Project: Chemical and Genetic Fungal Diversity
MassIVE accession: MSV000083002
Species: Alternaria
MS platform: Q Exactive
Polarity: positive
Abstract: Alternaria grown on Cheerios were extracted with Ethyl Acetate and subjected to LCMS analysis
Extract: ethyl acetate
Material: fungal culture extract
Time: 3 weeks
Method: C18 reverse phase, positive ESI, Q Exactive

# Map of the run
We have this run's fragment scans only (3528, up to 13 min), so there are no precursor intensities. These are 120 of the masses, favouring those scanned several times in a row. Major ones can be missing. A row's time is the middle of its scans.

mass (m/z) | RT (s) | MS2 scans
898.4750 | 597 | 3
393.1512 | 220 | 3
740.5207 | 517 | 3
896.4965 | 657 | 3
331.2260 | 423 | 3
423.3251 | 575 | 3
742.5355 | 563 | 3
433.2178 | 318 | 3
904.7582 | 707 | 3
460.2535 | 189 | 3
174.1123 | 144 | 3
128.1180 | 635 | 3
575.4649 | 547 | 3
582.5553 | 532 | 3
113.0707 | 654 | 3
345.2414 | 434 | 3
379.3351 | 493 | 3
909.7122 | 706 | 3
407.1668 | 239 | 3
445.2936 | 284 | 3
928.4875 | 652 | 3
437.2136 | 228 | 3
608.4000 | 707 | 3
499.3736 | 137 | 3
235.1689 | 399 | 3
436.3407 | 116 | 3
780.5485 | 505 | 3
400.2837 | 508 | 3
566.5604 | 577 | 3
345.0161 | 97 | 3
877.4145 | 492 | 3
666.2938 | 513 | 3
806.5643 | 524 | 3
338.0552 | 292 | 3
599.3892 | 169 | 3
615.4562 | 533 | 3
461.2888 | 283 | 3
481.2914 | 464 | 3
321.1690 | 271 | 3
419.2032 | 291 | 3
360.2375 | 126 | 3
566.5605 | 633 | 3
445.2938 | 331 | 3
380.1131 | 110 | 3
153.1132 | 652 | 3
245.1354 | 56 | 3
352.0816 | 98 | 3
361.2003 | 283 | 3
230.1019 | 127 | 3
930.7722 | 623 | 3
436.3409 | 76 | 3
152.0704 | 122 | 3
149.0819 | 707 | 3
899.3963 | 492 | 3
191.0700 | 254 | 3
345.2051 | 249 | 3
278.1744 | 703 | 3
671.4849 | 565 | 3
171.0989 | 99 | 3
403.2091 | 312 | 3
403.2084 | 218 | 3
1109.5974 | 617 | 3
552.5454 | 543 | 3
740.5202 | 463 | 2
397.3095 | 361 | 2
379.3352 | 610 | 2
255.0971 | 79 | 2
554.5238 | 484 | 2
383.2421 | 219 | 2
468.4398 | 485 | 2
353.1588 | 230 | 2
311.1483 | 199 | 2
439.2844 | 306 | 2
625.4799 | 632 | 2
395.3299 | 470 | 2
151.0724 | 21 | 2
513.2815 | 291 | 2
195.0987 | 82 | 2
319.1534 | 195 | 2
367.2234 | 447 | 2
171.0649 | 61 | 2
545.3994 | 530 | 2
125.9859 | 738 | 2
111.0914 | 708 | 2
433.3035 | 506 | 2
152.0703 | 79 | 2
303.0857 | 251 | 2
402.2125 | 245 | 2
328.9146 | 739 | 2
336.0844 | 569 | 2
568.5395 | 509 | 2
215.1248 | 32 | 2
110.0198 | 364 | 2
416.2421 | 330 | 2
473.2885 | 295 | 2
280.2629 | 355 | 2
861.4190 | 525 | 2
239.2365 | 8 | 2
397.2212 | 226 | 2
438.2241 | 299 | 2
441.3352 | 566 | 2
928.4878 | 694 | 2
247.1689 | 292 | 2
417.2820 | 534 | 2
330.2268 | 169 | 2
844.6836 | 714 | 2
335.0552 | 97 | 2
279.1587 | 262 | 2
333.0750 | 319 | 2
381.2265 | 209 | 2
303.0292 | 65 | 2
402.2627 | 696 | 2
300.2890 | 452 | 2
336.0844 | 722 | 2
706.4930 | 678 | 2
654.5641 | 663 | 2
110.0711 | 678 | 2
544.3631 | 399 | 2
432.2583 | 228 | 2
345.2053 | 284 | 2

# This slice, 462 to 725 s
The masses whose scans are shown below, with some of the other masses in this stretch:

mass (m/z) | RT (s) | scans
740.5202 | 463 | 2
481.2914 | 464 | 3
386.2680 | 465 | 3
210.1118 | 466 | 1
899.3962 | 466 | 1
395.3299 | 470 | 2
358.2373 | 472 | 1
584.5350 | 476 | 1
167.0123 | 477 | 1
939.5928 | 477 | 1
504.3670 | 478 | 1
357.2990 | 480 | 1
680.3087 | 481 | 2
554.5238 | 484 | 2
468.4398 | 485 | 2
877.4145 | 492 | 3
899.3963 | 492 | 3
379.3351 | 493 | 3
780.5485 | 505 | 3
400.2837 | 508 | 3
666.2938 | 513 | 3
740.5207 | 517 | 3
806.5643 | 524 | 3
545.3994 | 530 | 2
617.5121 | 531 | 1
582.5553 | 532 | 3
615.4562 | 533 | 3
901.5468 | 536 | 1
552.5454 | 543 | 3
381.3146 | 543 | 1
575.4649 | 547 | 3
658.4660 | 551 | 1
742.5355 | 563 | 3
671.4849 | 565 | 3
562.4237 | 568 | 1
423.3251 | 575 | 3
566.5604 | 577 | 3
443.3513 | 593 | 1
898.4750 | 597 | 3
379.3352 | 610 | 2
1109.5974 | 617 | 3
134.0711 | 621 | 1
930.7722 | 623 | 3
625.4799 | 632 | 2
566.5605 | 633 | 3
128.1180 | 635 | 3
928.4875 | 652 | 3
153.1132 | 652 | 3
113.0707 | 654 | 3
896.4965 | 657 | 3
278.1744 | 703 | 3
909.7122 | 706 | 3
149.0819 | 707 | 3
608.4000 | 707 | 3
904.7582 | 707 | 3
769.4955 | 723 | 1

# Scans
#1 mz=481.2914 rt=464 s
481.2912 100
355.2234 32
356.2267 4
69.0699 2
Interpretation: Likely formula C28H42O5 ([M+Na]+, ion C28H42NaO5+). (p = 0.83). Likely class: Prenol lipids.
Fragment ions: 481.2912 C28H42NaO5+ (precursor) | 355.2234 C21H32NaO3+ (loss of C7H10O2) | 69.0699 C5H9+

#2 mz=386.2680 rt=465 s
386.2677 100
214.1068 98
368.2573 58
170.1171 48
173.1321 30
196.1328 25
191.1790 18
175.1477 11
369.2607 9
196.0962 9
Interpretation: Likely formula C24H35NO3 ([M+H]+, ion C24H36NO3+). (p = 0.92).
Fragment ions: 386.2677 C24H36NO3+ (precursor) | 368.2573 C24H34NO2+ (loss of H2O) | 196.1328 C11H18NO2+ (loss of C13H18O) | 196.0962 C10H14NO3+ (loss of C14H22) | 191.1790 C14H23+ (loss of C10H13NO3) | 175.1477 C13H19+ | 173.1321 C13H17+ | 170.1171 C9H16NO2+

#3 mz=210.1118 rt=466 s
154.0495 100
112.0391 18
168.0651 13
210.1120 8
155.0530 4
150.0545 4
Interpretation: Likely formula C11H15NO3 ([M+H]+, ion C11H16NO3+). (p = 0.88).
Fragment ions: 210.1120 C11H16NO3+ (precursor) | 168.0651 C8H10NO3+ (loss of C3H6) | 154.0495 C7H8NO3+ (loss of C4H8) | 150.0545 C8H8NO2+ (loss of C3H8O) | 112.0391 C5H6NO2+ (loss of C6H10O)

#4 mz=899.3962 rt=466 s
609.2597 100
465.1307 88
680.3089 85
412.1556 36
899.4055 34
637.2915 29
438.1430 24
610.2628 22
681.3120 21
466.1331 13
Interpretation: No formula scored well. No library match.

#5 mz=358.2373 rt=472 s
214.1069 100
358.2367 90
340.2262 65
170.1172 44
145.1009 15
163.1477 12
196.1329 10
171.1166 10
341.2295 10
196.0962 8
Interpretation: Precursor loses H2O to 340.2262. By mass alone: 171.1166 C13H15+, 170.1172 C9H16NO2+, 163.1477 C12H19+, 145.1009 C11H13+. No formula scored well. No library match.

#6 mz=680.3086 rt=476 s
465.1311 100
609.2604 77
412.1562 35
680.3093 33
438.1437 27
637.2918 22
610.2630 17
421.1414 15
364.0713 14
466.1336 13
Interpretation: No formula scored well. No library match.

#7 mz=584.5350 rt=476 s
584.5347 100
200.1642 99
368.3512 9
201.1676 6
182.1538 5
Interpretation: Tentative composition C34H70N3O4+. Another ion of the same compound would help confirm this. (p = 0.64).
Fragment ions: 584.5347 C34H70N3O4+ (precursor) | 368.3512 C23H46NO2+ | 200.1642 C11H22NO2+ | 182.1538 C11H20NO+

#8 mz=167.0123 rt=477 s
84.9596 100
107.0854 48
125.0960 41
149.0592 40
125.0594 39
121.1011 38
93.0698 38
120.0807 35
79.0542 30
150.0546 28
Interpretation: No formula scored well. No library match.

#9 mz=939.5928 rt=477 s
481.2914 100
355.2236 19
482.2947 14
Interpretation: Likely formula C28H42O5 ([2M+Na]+, ion C56H84NaO10+). (p = 0.90). Likely class: Prenol lipids. Another ion of the same compound would help confirm this.
Fragment ions: 481.2914 C28H42NaO5+ | 355.2236 C21H32NaO3+

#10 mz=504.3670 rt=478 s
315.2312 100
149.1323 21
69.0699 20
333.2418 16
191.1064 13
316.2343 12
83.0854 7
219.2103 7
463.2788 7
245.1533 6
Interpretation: Likely formula C30H46O5 ([M+NH4]+, ion C30H50NO5+). (p = 0.89).
Fragment ions: 333.2418 C21H33O3+ (loss of C9H17NO2) | 315.2312 C21H31O2+ (loss of C9H19NO3) | 245.1533 C16H21O2+ | 219.2103 C16H27+ | 191.1064 C12H15O2+ | 149.1323 C11H17+ | 83.0854 C6H11+ | 69.0699 C5H9+

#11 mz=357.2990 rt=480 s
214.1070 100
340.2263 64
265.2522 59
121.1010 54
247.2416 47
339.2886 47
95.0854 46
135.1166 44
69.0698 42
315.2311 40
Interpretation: The ion is C21H41O4+. (p = 1.00). Likely class: Glycerolipids.
Fragment ions: 339.2886 C21H39O3+ (loss of H2O) | 265.2522 C18H33O+ (loss of C3H8O3) | 247.2416 C18H31+ | 135.1166 C10H15+ | 95.0854 C7H11+ | 69.0698 C5H9+

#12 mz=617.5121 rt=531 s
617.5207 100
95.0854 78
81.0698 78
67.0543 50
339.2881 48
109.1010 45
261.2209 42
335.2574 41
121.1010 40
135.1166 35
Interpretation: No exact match. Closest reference: DG 36:6 ([M+H]+ 613.4827), shifted by +4.0313 (+H4). So [M+H]+ of C39H68O5. Treat the relationship as a lead only.
Fragment ions: 339.2881 C21H39O3+ | 335.2574 C21H35O3+ | 261.2209 C18H29O+ | 135.1166 C10H15+ | 109.1010 C8H13+ | 95.0854 C7H11+ | 81.0698 C6H9+ | 67.0543 C5H7+

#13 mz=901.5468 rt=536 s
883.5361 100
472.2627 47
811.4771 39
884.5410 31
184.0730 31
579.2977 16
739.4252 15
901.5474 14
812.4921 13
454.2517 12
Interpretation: Precursor loses H2O to 883.5361. No formula scored well. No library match.

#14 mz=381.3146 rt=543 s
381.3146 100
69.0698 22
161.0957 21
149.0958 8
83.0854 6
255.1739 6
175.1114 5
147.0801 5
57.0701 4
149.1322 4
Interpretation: Tentative composition C27H41O+. (p = 0.63).
Fragment ions: 381.3146 C27H41O+ (precursor) | 255.1739 C18H23O+ (loss of C9H18) | 175.1114 C12H15O+ | 161.0957 C11H13O+ | 149.1322 C11H17+ | 149.0958 C10H13O+ | 147.0801 C10H11O+ | 83.0854 C6H11+ | 69.0698 C5H9+ | 57.0701 C4H9+

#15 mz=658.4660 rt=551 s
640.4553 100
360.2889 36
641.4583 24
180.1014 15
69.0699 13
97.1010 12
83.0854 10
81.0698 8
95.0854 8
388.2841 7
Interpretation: Tentative composition C39H64NO7+. (p = 0.77).
Fragment ions: 640.4553 C39H62NO6+ (loss of H2O) | 388.2841 C24H38NO3+ | 360.2889 C23H38NO2+ | 180.1014 C10H14NO2+ | 97.1010 C7H13+ | 95.0854 C7H11+ | 83.0854 C6H11+ | 81.0698 C6H9+ | 69.0699 C5H9+

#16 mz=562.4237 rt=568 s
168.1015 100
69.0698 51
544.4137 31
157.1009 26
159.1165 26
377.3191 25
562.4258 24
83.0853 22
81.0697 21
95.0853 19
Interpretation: Precursor ion composition C37H56NO3+; no structure assigned.
Fragment ions: 562.4258 C37H56NO3+ (precursor) | 544.4137 C37H54NO2+ (loss of H2O) | 377.3191 C28H41+ (loss of C9H15NO3) | 168.1015 C9H14NO2+ | 159.1165 C12H15+ | 157.1009 C12H13+ | 95.0853 C7H11+ | 83.0853 C6H11+ | 81.0697 C6H9+ | 69.0698 C5H9+

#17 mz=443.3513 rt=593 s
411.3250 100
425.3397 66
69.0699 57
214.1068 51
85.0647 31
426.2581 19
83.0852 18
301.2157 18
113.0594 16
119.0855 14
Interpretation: The ion is C29H47O3+. (p = 1.00). Likely class: Steroids and steroid derivatives.
Fragment ions: 425.3397 C29H45O2+ (loss of H2O) | 411.3250 C28H43O2+ (loss of CH4O) | 301.2157 C20H29O2+ (loss of C9H18O) | 119.0855 C9H11+ | 113.0594 C6H9O2+ | 85.0647 C5H9O+ | 83.0852 C6H11+ | 69.0699 C5H9+

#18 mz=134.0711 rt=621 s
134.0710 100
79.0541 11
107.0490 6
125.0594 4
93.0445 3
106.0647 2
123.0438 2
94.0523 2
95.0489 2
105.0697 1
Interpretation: The ion is C7H8N3+.

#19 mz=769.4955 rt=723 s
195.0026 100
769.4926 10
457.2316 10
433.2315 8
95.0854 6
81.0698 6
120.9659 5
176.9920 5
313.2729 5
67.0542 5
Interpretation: Likely formula C40H75O10P ([M+Na]+, ion C40H75NaO10P+). (p = 0.94). Likely class: Glycerophospholipids.
Fragment ions: 769.4926 C40H75NaO10P+ (precursor) | 457.2316 C21H39NaO7P+ | 433.2315 C19H39NaO7P+ | 313.2729 C19H37O3+ | 195.0026 C3H9NaO6P+ | 176.9920 C3H7NaO5P+ | 95.0854 C7H11+ | 81.0698 C6H9+ | 67.0542 C5H7+

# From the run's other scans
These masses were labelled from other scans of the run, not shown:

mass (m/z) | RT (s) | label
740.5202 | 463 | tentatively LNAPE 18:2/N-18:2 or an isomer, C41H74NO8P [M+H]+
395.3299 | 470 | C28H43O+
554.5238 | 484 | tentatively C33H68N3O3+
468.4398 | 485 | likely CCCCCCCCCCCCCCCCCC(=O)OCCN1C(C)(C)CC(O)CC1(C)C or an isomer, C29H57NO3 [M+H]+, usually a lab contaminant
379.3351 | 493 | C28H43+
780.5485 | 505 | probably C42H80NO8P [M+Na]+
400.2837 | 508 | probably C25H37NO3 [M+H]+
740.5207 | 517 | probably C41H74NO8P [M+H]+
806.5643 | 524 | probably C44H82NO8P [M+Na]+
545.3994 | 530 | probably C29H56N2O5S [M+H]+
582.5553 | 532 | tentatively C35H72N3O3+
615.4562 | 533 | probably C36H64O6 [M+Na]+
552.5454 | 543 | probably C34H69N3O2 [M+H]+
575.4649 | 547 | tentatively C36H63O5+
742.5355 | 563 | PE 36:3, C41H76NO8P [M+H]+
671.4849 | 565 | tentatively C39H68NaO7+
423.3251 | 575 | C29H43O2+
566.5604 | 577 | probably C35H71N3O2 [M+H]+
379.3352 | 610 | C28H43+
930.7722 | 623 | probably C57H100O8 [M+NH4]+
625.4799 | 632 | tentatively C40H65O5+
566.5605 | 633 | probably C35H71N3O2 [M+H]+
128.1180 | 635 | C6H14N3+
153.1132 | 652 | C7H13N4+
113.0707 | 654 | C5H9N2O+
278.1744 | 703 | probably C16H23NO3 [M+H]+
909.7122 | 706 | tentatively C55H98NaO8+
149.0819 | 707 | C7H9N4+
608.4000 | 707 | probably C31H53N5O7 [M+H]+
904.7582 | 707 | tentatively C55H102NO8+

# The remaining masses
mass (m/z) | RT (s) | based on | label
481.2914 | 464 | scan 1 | probably C28H42O5 [M+Na]+
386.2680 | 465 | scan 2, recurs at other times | probably C24H35NO3 [M+H]+ (perhaps background, or a peak's tail)
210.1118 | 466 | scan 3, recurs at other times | probably C11H15NO3 [M+H]+ (perhaps background, or a peak's tail)
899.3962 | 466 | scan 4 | unknown
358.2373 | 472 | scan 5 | unknown
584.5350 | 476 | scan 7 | tentatively C34H70N3O4+
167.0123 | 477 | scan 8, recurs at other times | unknown (perhaps background, or a peak's tail)
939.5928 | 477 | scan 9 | probably C28H42O5 [2M+Na]+
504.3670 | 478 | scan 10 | probably C30H46O5 [M+NH4]+
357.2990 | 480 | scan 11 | C21H41O4+
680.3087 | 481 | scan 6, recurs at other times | unknown (perhaps background, or a peak's tail)
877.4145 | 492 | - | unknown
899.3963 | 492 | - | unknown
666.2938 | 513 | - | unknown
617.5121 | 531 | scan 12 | probably C39H68O5 [M+H]+
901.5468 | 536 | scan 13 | unknown
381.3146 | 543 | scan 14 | tentatively C27H41O+
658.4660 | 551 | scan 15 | tentatively C39H64NO7+
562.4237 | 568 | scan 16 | C37H56NO3+
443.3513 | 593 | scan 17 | C29H47O3+
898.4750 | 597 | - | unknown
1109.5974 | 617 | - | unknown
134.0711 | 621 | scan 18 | probably C7H8N3+
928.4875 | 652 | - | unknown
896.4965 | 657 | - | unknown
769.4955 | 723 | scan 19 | probably C40H75O10P [M+Na]+